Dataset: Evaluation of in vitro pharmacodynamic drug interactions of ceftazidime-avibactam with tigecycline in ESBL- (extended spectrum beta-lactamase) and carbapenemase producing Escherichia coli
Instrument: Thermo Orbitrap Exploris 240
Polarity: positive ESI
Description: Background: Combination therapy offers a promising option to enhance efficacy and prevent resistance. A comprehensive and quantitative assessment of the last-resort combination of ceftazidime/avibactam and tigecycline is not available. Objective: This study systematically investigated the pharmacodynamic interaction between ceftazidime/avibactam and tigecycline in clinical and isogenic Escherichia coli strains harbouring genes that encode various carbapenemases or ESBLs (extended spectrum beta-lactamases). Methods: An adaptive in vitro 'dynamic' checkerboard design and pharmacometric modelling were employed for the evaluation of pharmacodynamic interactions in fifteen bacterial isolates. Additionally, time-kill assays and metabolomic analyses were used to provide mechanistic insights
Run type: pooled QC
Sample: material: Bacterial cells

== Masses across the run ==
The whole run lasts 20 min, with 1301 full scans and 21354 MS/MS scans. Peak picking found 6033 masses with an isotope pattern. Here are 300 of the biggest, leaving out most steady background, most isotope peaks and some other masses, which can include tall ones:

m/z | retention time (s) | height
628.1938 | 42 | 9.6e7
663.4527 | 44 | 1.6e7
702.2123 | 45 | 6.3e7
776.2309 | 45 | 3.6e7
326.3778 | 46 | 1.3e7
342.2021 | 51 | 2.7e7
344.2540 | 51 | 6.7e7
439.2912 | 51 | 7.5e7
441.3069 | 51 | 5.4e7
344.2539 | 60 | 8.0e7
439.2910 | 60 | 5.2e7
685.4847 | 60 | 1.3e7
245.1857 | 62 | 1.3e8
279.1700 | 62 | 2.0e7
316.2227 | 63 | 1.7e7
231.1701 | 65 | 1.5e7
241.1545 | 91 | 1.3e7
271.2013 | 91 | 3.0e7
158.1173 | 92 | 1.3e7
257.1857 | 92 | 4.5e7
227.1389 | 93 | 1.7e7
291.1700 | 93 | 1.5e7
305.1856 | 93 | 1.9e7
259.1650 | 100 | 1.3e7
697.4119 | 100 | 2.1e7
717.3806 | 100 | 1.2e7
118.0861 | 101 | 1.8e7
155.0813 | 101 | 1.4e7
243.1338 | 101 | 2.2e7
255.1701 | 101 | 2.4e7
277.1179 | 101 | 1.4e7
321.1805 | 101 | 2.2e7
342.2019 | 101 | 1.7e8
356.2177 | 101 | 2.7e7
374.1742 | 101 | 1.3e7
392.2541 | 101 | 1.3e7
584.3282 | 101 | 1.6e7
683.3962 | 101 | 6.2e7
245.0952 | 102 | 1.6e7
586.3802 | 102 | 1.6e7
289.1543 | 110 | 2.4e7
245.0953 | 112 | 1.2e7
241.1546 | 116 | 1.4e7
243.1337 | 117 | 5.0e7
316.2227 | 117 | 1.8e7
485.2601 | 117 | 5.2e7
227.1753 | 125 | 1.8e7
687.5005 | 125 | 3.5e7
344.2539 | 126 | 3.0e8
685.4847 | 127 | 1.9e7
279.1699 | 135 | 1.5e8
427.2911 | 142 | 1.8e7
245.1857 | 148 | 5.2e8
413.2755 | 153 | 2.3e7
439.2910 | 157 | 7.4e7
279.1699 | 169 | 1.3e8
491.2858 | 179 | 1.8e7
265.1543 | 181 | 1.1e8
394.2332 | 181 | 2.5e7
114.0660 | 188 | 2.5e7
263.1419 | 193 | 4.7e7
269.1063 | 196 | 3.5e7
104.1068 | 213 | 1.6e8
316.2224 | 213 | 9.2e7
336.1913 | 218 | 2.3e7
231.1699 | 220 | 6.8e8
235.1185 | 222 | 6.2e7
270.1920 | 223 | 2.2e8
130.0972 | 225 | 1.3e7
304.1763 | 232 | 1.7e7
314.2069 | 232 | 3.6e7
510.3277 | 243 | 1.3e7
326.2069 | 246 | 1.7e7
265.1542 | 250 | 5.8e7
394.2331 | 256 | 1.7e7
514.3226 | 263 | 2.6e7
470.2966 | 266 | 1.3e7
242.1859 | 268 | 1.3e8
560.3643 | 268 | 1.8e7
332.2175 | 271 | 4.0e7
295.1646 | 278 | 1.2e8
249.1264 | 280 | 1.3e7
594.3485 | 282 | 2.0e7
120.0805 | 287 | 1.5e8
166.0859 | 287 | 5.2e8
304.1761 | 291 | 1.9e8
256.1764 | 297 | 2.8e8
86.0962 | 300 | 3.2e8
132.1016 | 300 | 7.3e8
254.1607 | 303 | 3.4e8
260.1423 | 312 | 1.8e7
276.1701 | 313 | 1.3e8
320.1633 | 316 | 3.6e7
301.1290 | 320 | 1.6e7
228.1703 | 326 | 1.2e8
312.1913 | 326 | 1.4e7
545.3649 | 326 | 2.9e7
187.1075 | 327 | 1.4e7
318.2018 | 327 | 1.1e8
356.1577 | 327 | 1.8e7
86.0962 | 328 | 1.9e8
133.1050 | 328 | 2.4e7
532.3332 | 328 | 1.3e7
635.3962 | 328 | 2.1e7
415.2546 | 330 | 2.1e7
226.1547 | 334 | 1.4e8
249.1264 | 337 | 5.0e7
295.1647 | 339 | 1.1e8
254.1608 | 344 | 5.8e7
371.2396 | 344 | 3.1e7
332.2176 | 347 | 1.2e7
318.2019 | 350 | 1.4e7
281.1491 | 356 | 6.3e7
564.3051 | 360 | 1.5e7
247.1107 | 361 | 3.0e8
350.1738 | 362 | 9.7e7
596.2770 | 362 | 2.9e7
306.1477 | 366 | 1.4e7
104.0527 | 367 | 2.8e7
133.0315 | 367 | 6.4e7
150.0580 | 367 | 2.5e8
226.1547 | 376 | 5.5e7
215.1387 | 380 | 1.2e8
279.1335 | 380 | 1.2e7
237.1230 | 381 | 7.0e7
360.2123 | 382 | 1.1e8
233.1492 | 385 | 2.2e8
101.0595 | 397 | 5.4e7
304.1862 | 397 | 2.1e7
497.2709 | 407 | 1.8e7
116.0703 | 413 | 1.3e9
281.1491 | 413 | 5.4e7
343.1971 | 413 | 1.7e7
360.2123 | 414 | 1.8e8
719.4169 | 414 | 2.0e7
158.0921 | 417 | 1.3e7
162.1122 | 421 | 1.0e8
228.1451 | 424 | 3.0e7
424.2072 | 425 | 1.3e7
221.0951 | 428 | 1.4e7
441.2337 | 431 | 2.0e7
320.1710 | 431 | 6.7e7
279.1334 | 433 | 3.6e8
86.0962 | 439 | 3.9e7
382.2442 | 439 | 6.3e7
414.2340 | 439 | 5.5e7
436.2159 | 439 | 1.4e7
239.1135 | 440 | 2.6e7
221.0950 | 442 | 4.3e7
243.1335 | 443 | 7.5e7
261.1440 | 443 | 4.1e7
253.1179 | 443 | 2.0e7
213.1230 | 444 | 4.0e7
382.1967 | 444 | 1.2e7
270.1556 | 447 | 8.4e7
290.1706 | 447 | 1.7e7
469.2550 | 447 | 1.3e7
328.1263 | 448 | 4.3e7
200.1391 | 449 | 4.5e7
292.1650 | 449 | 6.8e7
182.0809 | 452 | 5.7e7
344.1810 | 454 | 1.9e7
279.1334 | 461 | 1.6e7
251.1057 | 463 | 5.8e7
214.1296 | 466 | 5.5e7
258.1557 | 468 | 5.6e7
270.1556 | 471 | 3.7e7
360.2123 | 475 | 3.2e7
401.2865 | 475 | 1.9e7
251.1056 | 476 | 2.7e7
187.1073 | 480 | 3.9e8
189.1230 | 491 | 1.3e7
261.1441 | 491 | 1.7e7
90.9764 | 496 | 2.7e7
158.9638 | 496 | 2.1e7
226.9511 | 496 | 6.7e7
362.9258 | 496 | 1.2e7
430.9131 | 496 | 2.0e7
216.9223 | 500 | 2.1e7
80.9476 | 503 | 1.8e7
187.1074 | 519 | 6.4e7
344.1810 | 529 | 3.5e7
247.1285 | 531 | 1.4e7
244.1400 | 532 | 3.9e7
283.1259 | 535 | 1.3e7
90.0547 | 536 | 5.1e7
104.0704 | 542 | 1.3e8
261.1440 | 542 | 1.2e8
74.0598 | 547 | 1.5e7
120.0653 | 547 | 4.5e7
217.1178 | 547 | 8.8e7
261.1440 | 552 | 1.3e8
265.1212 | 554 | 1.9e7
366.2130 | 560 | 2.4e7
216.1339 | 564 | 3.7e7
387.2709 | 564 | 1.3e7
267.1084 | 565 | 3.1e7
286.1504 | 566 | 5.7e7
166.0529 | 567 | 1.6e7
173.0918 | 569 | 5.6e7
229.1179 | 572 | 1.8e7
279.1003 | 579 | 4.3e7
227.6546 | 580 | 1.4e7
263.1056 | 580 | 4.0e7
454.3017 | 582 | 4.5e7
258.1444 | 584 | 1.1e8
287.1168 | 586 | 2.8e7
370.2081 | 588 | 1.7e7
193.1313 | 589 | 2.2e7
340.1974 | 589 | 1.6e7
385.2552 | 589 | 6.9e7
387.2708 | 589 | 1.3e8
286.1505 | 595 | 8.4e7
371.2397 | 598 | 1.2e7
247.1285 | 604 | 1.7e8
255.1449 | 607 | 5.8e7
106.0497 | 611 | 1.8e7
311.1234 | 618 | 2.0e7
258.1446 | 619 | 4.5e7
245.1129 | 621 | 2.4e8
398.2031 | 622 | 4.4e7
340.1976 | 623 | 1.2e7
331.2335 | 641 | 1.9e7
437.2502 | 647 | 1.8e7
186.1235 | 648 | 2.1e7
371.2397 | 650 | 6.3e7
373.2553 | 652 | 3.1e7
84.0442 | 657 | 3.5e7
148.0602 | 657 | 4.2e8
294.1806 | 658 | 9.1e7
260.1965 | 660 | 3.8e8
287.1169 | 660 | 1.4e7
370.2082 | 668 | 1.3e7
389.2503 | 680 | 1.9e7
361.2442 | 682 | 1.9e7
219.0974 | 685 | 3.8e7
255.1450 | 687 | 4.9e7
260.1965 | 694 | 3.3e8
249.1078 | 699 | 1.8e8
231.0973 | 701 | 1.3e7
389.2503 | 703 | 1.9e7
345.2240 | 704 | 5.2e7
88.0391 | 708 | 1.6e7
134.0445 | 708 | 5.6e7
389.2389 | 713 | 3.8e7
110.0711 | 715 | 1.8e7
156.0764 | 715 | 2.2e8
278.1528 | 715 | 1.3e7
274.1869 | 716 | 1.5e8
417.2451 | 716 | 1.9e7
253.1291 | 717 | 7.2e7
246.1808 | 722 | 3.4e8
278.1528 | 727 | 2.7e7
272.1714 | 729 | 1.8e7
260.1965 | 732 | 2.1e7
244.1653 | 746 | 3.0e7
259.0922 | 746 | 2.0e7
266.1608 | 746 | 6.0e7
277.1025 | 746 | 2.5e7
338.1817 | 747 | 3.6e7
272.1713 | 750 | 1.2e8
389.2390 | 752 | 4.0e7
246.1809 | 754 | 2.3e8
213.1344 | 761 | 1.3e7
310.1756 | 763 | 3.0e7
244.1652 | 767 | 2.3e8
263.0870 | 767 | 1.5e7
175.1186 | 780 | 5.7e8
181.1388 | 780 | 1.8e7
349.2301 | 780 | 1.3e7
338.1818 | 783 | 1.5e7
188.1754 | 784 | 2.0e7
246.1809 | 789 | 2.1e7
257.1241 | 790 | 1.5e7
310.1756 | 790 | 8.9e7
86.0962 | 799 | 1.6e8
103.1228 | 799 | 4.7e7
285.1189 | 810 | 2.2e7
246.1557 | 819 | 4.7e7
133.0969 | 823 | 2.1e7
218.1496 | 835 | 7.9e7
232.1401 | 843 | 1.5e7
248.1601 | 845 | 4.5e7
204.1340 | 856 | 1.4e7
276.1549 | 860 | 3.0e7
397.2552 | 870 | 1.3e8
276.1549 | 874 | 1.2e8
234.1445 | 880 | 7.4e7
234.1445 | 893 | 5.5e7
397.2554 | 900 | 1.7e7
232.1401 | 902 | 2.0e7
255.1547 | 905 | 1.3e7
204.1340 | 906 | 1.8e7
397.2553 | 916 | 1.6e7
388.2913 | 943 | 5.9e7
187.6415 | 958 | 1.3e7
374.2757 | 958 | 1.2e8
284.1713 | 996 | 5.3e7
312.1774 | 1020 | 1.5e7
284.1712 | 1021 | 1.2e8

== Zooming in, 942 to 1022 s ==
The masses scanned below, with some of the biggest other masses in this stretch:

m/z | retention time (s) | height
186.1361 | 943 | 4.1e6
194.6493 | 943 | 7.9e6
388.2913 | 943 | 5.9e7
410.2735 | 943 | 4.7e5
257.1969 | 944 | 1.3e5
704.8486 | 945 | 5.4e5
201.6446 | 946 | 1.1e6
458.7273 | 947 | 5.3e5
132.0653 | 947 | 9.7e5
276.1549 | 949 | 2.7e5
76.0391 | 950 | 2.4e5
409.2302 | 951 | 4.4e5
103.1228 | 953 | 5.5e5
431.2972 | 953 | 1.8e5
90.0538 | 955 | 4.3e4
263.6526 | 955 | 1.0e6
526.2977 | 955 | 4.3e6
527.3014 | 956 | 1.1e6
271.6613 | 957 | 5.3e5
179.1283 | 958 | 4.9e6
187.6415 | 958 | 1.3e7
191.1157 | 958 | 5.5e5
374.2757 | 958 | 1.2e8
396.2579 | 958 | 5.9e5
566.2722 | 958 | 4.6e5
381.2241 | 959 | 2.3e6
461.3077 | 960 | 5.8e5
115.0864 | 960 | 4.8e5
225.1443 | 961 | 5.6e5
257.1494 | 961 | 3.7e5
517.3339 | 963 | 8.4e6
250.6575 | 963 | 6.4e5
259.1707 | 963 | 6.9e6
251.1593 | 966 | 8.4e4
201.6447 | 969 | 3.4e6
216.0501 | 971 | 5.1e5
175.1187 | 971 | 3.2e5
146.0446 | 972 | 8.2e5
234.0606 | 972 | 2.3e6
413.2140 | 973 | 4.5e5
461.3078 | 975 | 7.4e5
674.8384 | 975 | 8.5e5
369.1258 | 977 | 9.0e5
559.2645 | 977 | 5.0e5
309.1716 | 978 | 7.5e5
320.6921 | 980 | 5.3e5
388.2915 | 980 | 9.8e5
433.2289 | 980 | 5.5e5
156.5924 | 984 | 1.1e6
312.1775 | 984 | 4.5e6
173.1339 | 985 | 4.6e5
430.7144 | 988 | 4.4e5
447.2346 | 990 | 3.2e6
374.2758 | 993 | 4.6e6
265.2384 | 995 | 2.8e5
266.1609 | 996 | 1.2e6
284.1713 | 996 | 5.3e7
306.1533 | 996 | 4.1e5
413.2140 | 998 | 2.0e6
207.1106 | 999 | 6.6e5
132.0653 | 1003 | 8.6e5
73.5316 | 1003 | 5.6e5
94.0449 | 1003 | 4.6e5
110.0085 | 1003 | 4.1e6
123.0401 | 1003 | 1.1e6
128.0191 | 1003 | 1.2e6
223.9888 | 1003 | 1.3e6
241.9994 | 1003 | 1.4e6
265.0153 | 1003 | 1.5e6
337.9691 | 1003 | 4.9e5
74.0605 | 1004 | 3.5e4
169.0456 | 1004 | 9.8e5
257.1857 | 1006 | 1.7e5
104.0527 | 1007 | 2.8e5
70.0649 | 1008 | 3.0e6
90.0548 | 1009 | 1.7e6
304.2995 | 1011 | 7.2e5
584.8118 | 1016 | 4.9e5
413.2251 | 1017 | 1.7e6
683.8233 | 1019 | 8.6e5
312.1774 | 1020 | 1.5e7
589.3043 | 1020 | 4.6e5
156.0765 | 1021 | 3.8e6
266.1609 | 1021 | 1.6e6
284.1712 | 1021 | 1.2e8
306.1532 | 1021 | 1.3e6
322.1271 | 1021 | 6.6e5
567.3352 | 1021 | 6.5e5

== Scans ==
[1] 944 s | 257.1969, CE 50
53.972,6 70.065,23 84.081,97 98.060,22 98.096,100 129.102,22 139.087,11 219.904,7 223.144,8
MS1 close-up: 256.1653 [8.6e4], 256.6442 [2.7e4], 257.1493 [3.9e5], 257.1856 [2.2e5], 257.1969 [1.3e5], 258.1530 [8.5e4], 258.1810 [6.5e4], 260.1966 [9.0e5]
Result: The ion is C12H25N4O2+. Confidence 0.93. Class: Carboxylic acids and derivatives.
Annotated peaks: 70.065 C4H8N+; 84.081 C5H10N+; 98.060 C5H8NO+; 98.096 C6H12N+; 129.102 C6H13N2O+; 139.087 C7H11N2O+

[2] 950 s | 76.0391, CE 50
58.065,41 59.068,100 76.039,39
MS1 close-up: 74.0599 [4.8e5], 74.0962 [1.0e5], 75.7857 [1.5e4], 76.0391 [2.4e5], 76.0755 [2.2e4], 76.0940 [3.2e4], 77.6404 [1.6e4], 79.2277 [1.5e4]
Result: Best ion formula, uncertain: C2H6NO2+. Much of the strong signal is not assigned to this ion.

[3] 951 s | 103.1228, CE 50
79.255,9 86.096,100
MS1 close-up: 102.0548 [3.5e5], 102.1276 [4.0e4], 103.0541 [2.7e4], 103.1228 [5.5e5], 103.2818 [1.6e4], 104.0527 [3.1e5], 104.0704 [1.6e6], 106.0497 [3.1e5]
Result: C5H15N2+; most likely C5H14N2 as [M+H]+. No structure assigned. Confidence 0.79. Class: Organonitrogen compounds. A better scan would help confirm this.
Annotated peaks: 86.096 C5H12N+ loss of NH3
Ranked candidates for C5H14N2 [M+H]+: Cadaverine, NCCCCCN 0.33; Dimethylaminopropylamine, CN(C)CCCN 0.07; N'-methyl-N'-propan-2-ylmethanediamine, CC(C)N(C)CN 0.05; none of these 0.55

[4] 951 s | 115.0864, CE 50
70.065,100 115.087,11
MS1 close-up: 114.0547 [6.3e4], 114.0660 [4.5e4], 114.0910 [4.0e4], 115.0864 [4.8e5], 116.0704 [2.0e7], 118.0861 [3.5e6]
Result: The ion is C5H11N2O+. Confidence 0.98. Class: Carboxylic acids and derivatives. A better scan would help confirm this.
Annotated peaks: 70.065 C4H8N+ loss of CH3NO; 115.087 C5H11N2O+ precursor

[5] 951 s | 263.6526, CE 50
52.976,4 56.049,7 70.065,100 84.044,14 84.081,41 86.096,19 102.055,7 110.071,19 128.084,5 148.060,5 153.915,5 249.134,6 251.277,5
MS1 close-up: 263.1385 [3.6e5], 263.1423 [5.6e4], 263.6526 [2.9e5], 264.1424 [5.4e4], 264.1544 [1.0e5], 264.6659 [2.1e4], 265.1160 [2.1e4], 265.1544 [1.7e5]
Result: By mass alone: 56.049 C3H6N+.

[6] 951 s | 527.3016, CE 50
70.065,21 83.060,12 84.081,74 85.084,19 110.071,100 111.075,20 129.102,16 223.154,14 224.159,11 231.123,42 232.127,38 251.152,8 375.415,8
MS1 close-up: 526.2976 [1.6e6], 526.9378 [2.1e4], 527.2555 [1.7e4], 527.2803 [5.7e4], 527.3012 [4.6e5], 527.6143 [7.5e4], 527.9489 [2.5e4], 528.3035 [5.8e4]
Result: C23H40N7O7+; most likely C23H39N7O7 as [M+H]+. No structure assigned. Confidence 0.93. Class: Polypeptides. What was isolated is the M+1 isotope of that ion.

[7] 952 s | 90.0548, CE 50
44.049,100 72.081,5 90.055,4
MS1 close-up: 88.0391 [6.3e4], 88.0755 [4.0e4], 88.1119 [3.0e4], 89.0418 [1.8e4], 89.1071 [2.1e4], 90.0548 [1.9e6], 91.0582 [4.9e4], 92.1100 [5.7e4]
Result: C3H8NO2+; most likely C3H7NO2 as [M+H]+. No structure assigned. Confidence 0.83.
Annotated peaks: 44.049 C2H6N+ loss of CH2O2; 90.055 C3H8NO2+ precursor
Ranked candidates for C3H7NO2 [M+H]+: Sarcosine, CNCC(=O)O 0.37; none of these 0.63

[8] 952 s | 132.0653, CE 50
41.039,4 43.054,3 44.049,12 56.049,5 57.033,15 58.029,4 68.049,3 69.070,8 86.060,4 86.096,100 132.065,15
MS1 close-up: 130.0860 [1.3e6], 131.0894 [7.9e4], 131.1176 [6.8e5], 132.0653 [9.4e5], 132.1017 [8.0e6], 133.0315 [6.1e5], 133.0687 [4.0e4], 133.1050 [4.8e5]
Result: The ion is C5H10NO3+. Much of the strong signal is not assigned to this ion. The spectrum may be mixed.

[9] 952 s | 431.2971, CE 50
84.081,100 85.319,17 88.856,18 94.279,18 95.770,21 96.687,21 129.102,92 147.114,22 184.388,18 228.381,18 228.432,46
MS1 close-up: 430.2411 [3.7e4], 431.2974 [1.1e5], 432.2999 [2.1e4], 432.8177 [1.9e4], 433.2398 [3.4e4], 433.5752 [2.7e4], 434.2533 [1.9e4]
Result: C19H39N6O5+; most likely C19H38N6O5 as [M+H]+. No structure assigned. Confidence 0.89. Class: Polypeptides. A better scan would help confirm this.
Annotated peaks: 84.081 C5H10N+; 129.102 C6H13N2O+; 147.114 C6H15N2O2+

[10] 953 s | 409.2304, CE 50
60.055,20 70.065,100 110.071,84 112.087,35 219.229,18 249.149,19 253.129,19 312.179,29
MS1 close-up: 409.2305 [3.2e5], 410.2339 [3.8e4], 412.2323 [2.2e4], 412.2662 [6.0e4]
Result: C17H29N8O4+; most likely C17H28N8O4 as [M+H]+. No structure assigned. Confidence 0.95.
Annotated peaks: 70.065 C4H8N+; 110.071 C5H8N3+; 112.087 C5H10N3+; 253.129 C11H17N4O3+
Ranked candidates for C17H28N8O4 [M+H]+: NC(N)=NCCCC(NC(=O)C(Cc1cnc[nH]1)NC(=O)C1CCCN1)C(=O)O 0.16; NC(N)=NCCCC(N)C(=O)NC(Cc1cnc[nH]1)C(=O)N1CCCC1C(=O)O 0.08; none of these 0.76

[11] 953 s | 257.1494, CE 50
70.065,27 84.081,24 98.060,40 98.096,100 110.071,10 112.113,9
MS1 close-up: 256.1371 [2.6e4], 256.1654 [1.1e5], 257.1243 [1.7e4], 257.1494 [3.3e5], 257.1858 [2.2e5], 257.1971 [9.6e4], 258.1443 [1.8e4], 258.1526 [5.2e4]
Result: C12H21N2O4+; most likely C12H20N2O4 as [M+H]+. No structure assigned. Confidence 0.75. Class: Carboxylic acids and derivatives. The spectrum may be mixed.
Annotated peaks: 70.065 C4H8N+; 84.081 C5H10N+; 98.060 C5H8NO+; 98.096 C6H12N+; 112.113 C7H14N+
Ranked candidates for C12H20N2O4 [M+H]+: CCC(C)C(NC(=O)CN1CCCC1=O)C(=O)O 0.10; CC(C)CC(NC(=O)C1CCCN1C=O)C(=O)O (in silico) 0.06; CCC(C)C(NC(=O)C1CCCN1C=O)C(=O)O (in silico) 0.05; CC(C)CC(NC(=O)CN1CCCC1=O)C(=O)O 0.03; none of these 0.76

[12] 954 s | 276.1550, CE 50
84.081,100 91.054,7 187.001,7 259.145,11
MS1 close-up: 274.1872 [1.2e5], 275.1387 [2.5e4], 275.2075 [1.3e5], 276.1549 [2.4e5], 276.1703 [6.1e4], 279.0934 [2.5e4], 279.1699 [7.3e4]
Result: C11H22N3O5+; most likely C11H21N3O5 as [M+H]+. No structure assigned. Confidence 0.93. Class: Carboxylic acids and derivatives. A better scan would help confirm this.
Annotated peaks: 84.081 C5H10N+; 91.054 C7H7+
Ranked candidates for C11H21N3O5 [M+H]+: lysylglutamic acid, NCCCCC(N)C(=O)NC(CCC(=O)O)C(=O)O 0.48; gamma-Glutamyllysine, NCCCCC(NC(=O)CCC(N)C(=O)O)C(=O)O 0.03; none of these 0.49

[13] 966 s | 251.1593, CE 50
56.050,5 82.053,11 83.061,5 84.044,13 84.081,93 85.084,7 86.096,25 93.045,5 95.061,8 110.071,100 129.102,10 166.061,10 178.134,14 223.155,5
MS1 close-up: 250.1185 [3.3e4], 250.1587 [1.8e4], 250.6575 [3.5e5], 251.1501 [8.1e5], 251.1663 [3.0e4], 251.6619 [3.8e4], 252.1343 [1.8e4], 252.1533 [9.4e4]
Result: By mass alone: 129.102 C6H13N2O+, 110.071 C5H8N3+, 95.061 C5H7N2+, 86.096 C5H12N+, 84.081 C5H10N+, 83.061 C4H7N2+. The spectrum may be mixed.

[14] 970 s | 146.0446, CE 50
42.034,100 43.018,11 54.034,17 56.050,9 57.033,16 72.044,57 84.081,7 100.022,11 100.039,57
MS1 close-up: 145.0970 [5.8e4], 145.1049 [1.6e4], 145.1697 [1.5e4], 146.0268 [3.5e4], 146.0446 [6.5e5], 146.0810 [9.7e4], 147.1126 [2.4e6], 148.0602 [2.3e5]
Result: The ion is C5H8NO4+. Confidence 1.00. Class: Carboxylic acids and derivatives.
Annotated peaks: 42.034 C2H4N+; 43.018 C2H3O+; 54.034 C3H4N+ loss of C2H4O4; 56.050 C3H6N+ loss of C2H2O4; 57.033 C3H5O+ loss of C2H3NO3; 72.044 C3H6NO+ loss of C2H2O3; 100.039 C4H6NO2+ loss of CH2O2

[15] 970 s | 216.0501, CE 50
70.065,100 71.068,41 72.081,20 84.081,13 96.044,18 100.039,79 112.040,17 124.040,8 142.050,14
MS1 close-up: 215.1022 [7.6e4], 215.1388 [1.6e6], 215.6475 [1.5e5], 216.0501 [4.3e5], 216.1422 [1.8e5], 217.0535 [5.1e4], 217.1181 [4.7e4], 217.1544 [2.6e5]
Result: The ion is C8H10NO6+. Confidence 1.00. Class: Carboxylic acids and derivatives.
Annotated peaks: 70.065 C4H8N+; 84.081 C5H10N+; 96.044 C5H6NO+; 100.039 C4H6NO2+; 112.040 C5H6NO2+; 124.040 C6H6NO2+ loss of C2H4O4; 142.050 C6H8NO3+ loss of C2H2O3
Ranked candidates for C8H9NO6 [M+H]+: 2-(2,5-dihydroxypyrrol-1-yl)butanedioic acid, O=C(O)CC(C(=O)O)n1c(O)ccc1O 0.45; none of these 0.55

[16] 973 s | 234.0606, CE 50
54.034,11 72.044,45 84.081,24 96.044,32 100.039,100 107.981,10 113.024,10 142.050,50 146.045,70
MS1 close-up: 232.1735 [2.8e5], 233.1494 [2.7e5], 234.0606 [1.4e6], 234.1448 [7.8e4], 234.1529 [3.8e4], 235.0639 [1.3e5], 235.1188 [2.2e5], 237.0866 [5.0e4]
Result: C8H12NO7+; most likely C8H11NO7 as [M+H]+. No structure assigned. Confidence 0.98. Class: Carboxylic acids and derivatives.
Annotated peaks: 54.034 C3H4N+; 72.044 C3H6NO+; 84.081 C5H10N+; 96.044 C5H6NO+; 100.039 C4H6NO2+; 113.024 C5H5O3+; 142.050 C6H8NO3+ loss of C2H4O4; 146.045 C5H8NO4+ loss of C3H4O3

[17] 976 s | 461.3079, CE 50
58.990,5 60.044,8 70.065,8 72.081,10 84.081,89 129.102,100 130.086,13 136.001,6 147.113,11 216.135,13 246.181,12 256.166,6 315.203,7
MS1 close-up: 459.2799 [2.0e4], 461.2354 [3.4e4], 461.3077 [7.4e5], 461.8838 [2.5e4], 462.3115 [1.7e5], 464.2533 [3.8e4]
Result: C20H41N6O6+; most likely C20H40N6O6 as [M+H]+. No structure assigned. Confidence 0.99. Class: Polypeptides.
Annotated peaks: 60.044 C2H6NO+; 70.065 C4H8N+; 72.081 C4H10N+; 84.081 C5H10N+; 129.102 C6H13N2O+; 130.086 C6H12NO2+; 147.113 C6H15N2O2+; 216.135 C9H18N3O3+; 246.181 C11H24N3O3+; 256.166 C12H22N3O3+
Ranked candidates for C20H40N6O6 [M+H]+: CC(C)C(NC(=O)C(CCCCN)NC(=O)C(N)CO)C(=O)NC(CCCCN)C(=O)O (in silico) 0.19; none of these 0.81

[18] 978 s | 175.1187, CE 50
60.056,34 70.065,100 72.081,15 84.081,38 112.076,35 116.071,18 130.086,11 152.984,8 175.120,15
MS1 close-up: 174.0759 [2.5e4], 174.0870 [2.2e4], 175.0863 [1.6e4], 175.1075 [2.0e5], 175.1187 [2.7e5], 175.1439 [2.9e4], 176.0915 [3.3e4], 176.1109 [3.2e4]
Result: The ion is C6H15N4O2+. Confidence 1.00. Class: Carboxylic acids and derivatives. May be an in-source fragment.
Annotated peaks: 70.065 C4H8N+; 72.081 C4H10N+; 84.081 C5H10N+ loss of CH5N3O2; 116.071 C5H10NO2+ loss of CH5N3; 175.120 C6H15N4O2+ precursor

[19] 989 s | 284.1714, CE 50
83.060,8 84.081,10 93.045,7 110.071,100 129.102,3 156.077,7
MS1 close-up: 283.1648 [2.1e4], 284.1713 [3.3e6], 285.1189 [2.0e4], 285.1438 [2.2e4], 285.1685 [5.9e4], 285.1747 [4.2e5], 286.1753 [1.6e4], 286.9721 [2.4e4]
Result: [M+H]+ of C12H21N5O3; a weak lead is Histidinyl-Lysine, NCCCCC(NC(=O)C(N)Cc1c[nH]cn1)C(=O)O or something close to it. Confidence 0.51. Class: Carboxylic acids and derivatives.
Annotated peaks: 83.060 C4H7N2+; 84.081 C5H10N+; 93.045 C5H5N2+; 110.071 C5H8N3+; 156.077 C6H10N3O2+
Ranked candidates for C12H21N5O3 [M+H]+: Histidinyl-Lysine, NCCCCC(NC(=O)C(N)Cc1c[nH]cn1)C(=O)O 0.33; lysylhistidine, NCCCCC(N)C(=O)NC(Cc1cnc[nH]1)C(=O)O 0.14; none of these 0.53

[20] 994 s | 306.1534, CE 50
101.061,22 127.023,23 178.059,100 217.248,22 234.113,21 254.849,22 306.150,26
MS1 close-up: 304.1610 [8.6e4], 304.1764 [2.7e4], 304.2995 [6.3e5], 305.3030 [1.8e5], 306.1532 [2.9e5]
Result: Elutes with scan 19, and the two masses fit one molecule, C12H21N5O3, as [M+H]+ there and [M+Na]+ here. That would make the ion C12H21N5NaO3+.
Annotated peaks: 178.059 C6H9N3NaO2+; 306.150 C12H21N5NaO3+ precursor

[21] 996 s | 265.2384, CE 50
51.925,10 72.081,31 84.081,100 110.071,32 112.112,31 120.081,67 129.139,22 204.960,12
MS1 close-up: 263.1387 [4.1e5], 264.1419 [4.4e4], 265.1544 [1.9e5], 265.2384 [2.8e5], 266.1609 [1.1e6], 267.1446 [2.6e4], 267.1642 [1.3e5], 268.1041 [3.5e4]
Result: C15H29N4+; most likely C15H28N4 as [M+H]+. No structure assigned. Confidence 0.93. Class: Pyridines and derivatives.
Annotated peaks: 72.081 C4H10N+; 84.081 C5H10N+; 110.071 C5H8N3+; 112.112 C7H14N+; 120.081 C8H10N+; 129.139 C7H17N2+
Ranked candidates for C15H28N4 [M+H]+: NCCCNCCCCNCCCc1cccnc1 (in silico) 0.19; NCCCNCCCCNCc1ccc(CN)cc1 0.03; none of these 0.78

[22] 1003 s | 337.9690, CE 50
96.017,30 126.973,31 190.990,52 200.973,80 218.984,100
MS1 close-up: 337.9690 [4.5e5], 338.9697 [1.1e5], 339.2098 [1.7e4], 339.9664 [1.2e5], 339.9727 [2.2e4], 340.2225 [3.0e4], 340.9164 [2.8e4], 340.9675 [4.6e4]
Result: Reads as inorganic or metal-containing ion. Confidence 0.80.

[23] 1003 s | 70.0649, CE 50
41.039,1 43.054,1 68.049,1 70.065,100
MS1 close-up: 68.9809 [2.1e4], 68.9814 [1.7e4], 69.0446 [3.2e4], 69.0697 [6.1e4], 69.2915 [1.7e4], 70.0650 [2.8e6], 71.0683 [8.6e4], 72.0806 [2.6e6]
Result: The ion is C4H8N+. Confidence 0.99.
Annotated peaks: 41.039 C3H5+ loss of CH3N; 43.054 C3H7+ loss of HCN; 70.065 C4H8N+ precursor

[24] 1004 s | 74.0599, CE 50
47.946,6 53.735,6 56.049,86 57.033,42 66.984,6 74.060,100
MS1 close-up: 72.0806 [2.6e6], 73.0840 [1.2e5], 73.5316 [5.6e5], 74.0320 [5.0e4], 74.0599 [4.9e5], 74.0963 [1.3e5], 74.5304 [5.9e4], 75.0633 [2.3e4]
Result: C3H8NO+; most likely C3H7NO as [M+H]+. No structure assigned. Confidence 0.90.
Annotated peaks: 56.049 C3H6N+ loss of H2O; 57.033 C3H5O+ loss of NH3; 74.060 C3H8NO+ precursor
Ranked candidates for C3H7NO [M+H]+: Aminoacetone, CC(=O)CN 0.23; Propanamide, CCC(N)=O 0.08; 2-aminoprop-2-en-1-ol, C=C(N)CO 0.06; N-Methylacetamide, CNC(C)=O 0.03; none of these 0.60

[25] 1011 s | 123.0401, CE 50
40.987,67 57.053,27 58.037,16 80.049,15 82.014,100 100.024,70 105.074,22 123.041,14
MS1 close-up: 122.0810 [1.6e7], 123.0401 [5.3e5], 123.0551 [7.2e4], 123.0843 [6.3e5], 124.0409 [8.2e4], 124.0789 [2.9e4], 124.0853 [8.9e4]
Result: Reads as magnesium adduct ion (MgC4H7N2O+). Confidence 0.83. The spectrum may be mixed.

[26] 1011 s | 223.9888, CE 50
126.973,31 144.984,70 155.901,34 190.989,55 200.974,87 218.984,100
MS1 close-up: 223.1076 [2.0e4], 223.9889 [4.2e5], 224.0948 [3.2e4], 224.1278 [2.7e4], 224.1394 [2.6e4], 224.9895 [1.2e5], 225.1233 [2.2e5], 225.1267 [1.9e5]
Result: Reads as inorganic or metal-containing ion. Confidence 0.80.

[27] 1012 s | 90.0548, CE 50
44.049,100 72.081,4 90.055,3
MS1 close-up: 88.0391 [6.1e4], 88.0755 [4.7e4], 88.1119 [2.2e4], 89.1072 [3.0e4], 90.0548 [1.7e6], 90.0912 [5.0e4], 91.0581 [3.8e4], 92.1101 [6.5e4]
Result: [M+H]+ of C3H7NO2; best candidate, uncertain: Alanine, CC(N)C(=O)O. Confidence 0.51. Class: Carboxylic acids and derivatives.
Annotated peaks: 44.049 C2H6N+ loss of CH2O2; 90.055 C3H8NO2+ precursor
Ranked candidates for C3H7NO2 [M+H]+: Alanine, CC(N)C(=O)O 0.51; Sarcosine, CNCC(=O)O 0.13; none of these 0.36

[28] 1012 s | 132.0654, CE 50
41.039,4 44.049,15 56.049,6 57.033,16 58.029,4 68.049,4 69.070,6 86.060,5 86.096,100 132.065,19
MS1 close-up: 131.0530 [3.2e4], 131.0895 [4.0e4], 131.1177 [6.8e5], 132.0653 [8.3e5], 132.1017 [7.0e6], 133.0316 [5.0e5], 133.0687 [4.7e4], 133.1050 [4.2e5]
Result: The ion is C5H10NO3+. Much of the strong signal is not assigned to this ion. The spectrum may be mixed.

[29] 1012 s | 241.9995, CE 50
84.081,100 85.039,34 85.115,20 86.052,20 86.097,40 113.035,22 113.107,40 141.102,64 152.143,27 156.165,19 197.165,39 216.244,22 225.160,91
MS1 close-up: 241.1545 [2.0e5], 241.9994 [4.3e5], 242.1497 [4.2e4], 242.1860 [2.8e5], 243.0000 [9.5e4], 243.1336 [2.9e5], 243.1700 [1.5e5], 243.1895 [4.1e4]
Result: No confident match or formula.

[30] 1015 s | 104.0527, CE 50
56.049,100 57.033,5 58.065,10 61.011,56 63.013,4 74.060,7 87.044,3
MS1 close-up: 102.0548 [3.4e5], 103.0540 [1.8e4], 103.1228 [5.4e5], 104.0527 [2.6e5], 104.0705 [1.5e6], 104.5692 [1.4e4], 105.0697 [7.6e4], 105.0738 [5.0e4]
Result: The ion is C4H10NS+. May be an in-source fragment. Confidence 1.00.
Annotated peaks: 56.049 C3H6N+ loss of CH4S; 58.065 C3H8N+ loss of CH2S; 61.011 C2H5S+ loss of C2H5N

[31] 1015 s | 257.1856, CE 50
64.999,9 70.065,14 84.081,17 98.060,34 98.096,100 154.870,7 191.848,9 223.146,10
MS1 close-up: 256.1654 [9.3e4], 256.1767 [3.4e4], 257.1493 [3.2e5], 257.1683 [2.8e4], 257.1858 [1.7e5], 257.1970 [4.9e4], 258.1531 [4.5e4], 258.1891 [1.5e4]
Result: The ion is C13H25N2O3+. Confidence 0.97.
Annotated peaks: 70.065 C4H8N+; 84.081 C5H10N+; 98.060 C5H8NO+; 98.096 C6H12N+

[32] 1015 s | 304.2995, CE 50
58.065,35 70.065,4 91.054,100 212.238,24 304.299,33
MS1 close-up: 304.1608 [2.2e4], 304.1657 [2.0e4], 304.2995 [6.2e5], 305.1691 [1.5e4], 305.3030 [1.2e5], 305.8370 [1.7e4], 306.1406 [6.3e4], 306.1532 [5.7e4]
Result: [M]+ of C21H38N: Benzododecinium, CCCCCCCCCCCC[N+](C)(C)Cc1ccccc1, or an isomer much like it. Confidence 0.97. Class: Benzene and substituted derivatives.
Annotated peaks: 58.065 C3H8N+; 91.054 C7H7+; 212.238 C14H30N+ loss of C7H8; 304.299 C21H38N+ precursor

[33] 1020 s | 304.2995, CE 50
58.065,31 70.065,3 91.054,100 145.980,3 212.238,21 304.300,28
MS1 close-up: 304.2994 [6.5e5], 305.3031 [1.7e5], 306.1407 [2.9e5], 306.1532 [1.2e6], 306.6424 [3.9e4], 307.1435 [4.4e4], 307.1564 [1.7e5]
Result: The ion is C21H38N+. Confidence 1.00. Class: Benzene and substituted derivatives.
Annotated peaks: 58.065 C3H8N+; 91.054 C7H7+; 212.238 C14H30N+ loss of C7H8; 304.300 C21H38N+ precursor

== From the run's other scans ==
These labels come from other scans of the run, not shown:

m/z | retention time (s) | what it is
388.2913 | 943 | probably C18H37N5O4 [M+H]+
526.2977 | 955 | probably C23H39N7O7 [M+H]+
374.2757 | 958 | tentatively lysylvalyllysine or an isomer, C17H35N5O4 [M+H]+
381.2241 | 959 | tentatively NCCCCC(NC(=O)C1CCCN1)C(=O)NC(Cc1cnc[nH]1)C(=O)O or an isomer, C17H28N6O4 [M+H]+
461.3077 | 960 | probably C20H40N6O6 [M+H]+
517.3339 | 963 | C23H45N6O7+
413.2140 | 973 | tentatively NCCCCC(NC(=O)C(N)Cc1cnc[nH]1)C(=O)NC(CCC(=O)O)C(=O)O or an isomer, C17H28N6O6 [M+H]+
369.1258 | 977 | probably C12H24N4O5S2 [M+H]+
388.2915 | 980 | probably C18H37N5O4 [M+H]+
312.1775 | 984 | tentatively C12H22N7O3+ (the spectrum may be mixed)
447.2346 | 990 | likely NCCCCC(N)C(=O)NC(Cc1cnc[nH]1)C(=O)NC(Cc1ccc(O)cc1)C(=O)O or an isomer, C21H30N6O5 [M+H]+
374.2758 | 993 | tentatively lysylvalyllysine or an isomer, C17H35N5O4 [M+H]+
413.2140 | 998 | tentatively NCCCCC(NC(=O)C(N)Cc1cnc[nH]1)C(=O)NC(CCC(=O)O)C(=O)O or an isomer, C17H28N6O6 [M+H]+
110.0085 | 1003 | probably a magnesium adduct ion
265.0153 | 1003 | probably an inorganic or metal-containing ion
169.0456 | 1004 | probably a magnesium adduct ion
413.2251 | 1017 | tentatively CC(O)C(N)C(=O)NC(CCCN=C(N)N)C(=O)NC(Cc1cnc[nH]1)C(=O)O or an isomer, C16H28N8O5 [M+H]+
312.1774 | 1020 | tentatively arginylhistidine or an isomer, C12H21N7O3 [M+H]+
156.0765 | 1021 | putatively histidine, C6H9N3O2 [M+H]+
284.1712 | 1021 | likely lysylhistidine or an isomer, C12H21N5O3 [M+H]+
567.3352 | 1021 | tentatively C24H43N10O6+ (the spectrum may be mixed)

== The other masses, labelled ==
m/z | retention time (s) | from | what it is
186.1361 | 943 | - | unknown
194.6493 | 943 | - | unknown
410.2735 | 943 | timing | probably [M+Na]+ of the molecule that gives 388.2913 (C18H37N5O4)
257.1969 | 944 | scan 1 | C12H25N4O2+
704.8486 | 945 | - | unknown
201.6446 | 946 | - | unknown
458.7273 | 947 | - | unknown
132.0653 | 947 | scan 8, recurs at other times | probably C5H10NO3+ (the spectrum may be mixed) (perhaps background, or a peak's tail)
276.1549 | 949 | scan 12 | probably C11H21N3O5 [M+H]+
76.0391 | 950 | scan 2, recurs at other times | tentatively C2H6NO2+ (the spectrum may be mixed) (perhaps background, or a peak's tail)
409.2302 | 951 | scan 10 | probably C17H28N8O4 [M+H]+
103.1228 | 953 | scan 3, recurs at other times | probably C5H14N2 [M+H]+ (perhaps background, or a peak's tail)
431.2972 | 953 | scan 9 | probably C19H38N6O5 [M+H]+
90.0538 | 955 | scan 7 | probably C3H7NO2 [M+H]+
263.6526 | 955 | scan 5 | unknown
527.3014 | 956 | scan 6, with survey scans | probably an isotope peak of 526.2977
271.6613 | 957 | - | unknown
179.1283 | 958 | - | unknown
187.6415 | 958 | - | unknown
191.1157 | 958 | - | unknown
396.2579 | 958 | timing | probably [M+Na]+ of the molecule that gives 374.2757 (tentatively lysylvalyllysine or an isomer)
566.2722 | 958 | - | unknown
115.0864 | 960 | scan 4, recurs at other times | probably C5H11N2O+ (perhaps background, or a peak's tail)
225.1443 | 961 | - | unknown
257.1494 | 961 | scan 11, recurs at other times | probably C12H20N2O4 [M+H]+ (the spectrum may be mixed) (perhaps background, or a peak's tail)
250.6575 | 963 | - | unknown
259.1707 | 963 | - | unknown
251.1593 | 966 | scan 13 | unknown
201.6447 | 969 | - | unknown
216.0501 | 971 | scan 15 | C8H10NO6+
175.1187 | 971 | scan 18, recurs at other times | C6H15N4O2+ (perhaps background, or a peak's tail)
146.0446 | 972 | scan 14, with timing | C5H8NO4+, probably an in-source fragment of the molecule that gives 234.0606 (C8H11NO7)
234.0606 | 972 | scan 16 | probably C8H11NO7 [M+H]+
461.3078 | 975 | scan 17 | probably C20H40N6O6 [M+H]+
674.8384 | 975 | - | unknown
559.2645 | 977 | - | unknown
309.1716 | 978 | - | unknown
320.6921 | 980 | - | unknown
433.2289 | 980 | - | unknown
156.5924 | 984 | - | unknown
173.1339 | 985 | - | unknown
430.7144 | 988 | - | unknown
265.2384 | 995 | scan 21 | probably C15H28N4 [M+H]+
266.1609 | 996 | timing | probably [M+H-H2O]+ of the molecule that gives 284.1713 (tentatively Histidinyl-Lysine or an isomer)
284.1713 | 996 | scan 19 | tentatively Histidinyl-Lysine or an isomer, C12H21N5O3 [M+H]+
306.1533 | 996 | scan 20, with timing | probably [M+Na]+ of the molecule that gives 284.1713 (tentatively Histidinyl-Lysine or an isomer)
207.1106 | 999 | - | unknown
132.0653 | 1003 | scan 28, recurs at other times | probably C5H10NO3+ (the spectrum may be mixed) (perhaps background, or a peak's tail)
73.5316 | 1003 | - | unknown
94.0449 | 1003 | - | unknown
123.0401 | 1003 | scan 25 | probably a magnesium adduct ion
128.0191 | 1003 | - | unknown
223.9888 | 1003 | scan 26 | probably an inorganic or metal-containing ion
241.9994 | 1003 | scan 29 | unknown
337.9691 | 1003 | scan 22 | probably an inorganic or metal-containing ion
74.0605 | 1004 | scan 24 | probably C3H7NO [M+H]+
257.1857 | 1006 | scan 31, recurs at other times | C13H25N2O3+ (perhaps background, or a peak's tail)
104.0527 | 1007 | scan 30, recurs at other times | C4H10NS+ (perhaps background, or a peak's tail)
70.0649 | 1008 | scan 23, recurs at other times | C4H8N+ (perhaps background, or a peak's tail)
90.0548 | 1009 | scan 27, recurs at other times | tentatively Alanine, C3H7NO2 [M+H]+ (perhaps background, or a peak's tail)
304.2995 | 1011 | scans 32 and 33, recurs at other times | Benzododecinium or an isomer, C21H38N [M]+, usually a lab contaminant (perhaps background, or a peak's tail)
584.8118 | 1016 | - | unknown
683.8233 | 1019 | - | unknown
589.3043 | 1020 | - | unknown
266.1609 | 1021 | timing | probably [M+H-H2O]+ of the molecule that gives 284.1712 (likely lysylhistidine or an isomer)
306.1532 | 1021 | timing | probably [M+Na]+ of the molecule that gives 284.1712 (likely lysylhistidine or an isomer)
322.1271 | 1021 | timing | probably [M+K]+ of the molecule that gives 284.1712 (likely lysylhistidine or an isomer)

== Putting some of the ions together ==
- At 943 s, 2 masses probably come from one molecule, C18H37N5O4: 388.2913 [M+H]+ and 410.2735 [M+Na]+.
- At 958 s, 2 masses probably come from one molecule, tentatively lysylvalyllysine or an isomer (C17H35N5O4): 374.2757 [M+H]+ and 396.2579 [M+Na]+.
- At 972 s, 2 masses probably come from one molecule, C8H11NO7: 234.0606 [M+H]+ and 146.0446 fragment.
- At 996 s, 3 masses probably come from one molecule, tentatively Histidinyl-Lysine or an isomer (C12H21N5O3): 284.1713 [M+H]+, 306.1533 [M+Na]+ and 266.1609 [M+H-H2O]+.
- At 1021 s, 4 masses probably come from one molecule, likely lysylhistidine or an isomer (C12H21N5O3): 284.1712 [M+H]+, 306.1532 [M+Na]+, 322.1271 [M+K]+ and 266.1609 [M+H-H2O]+.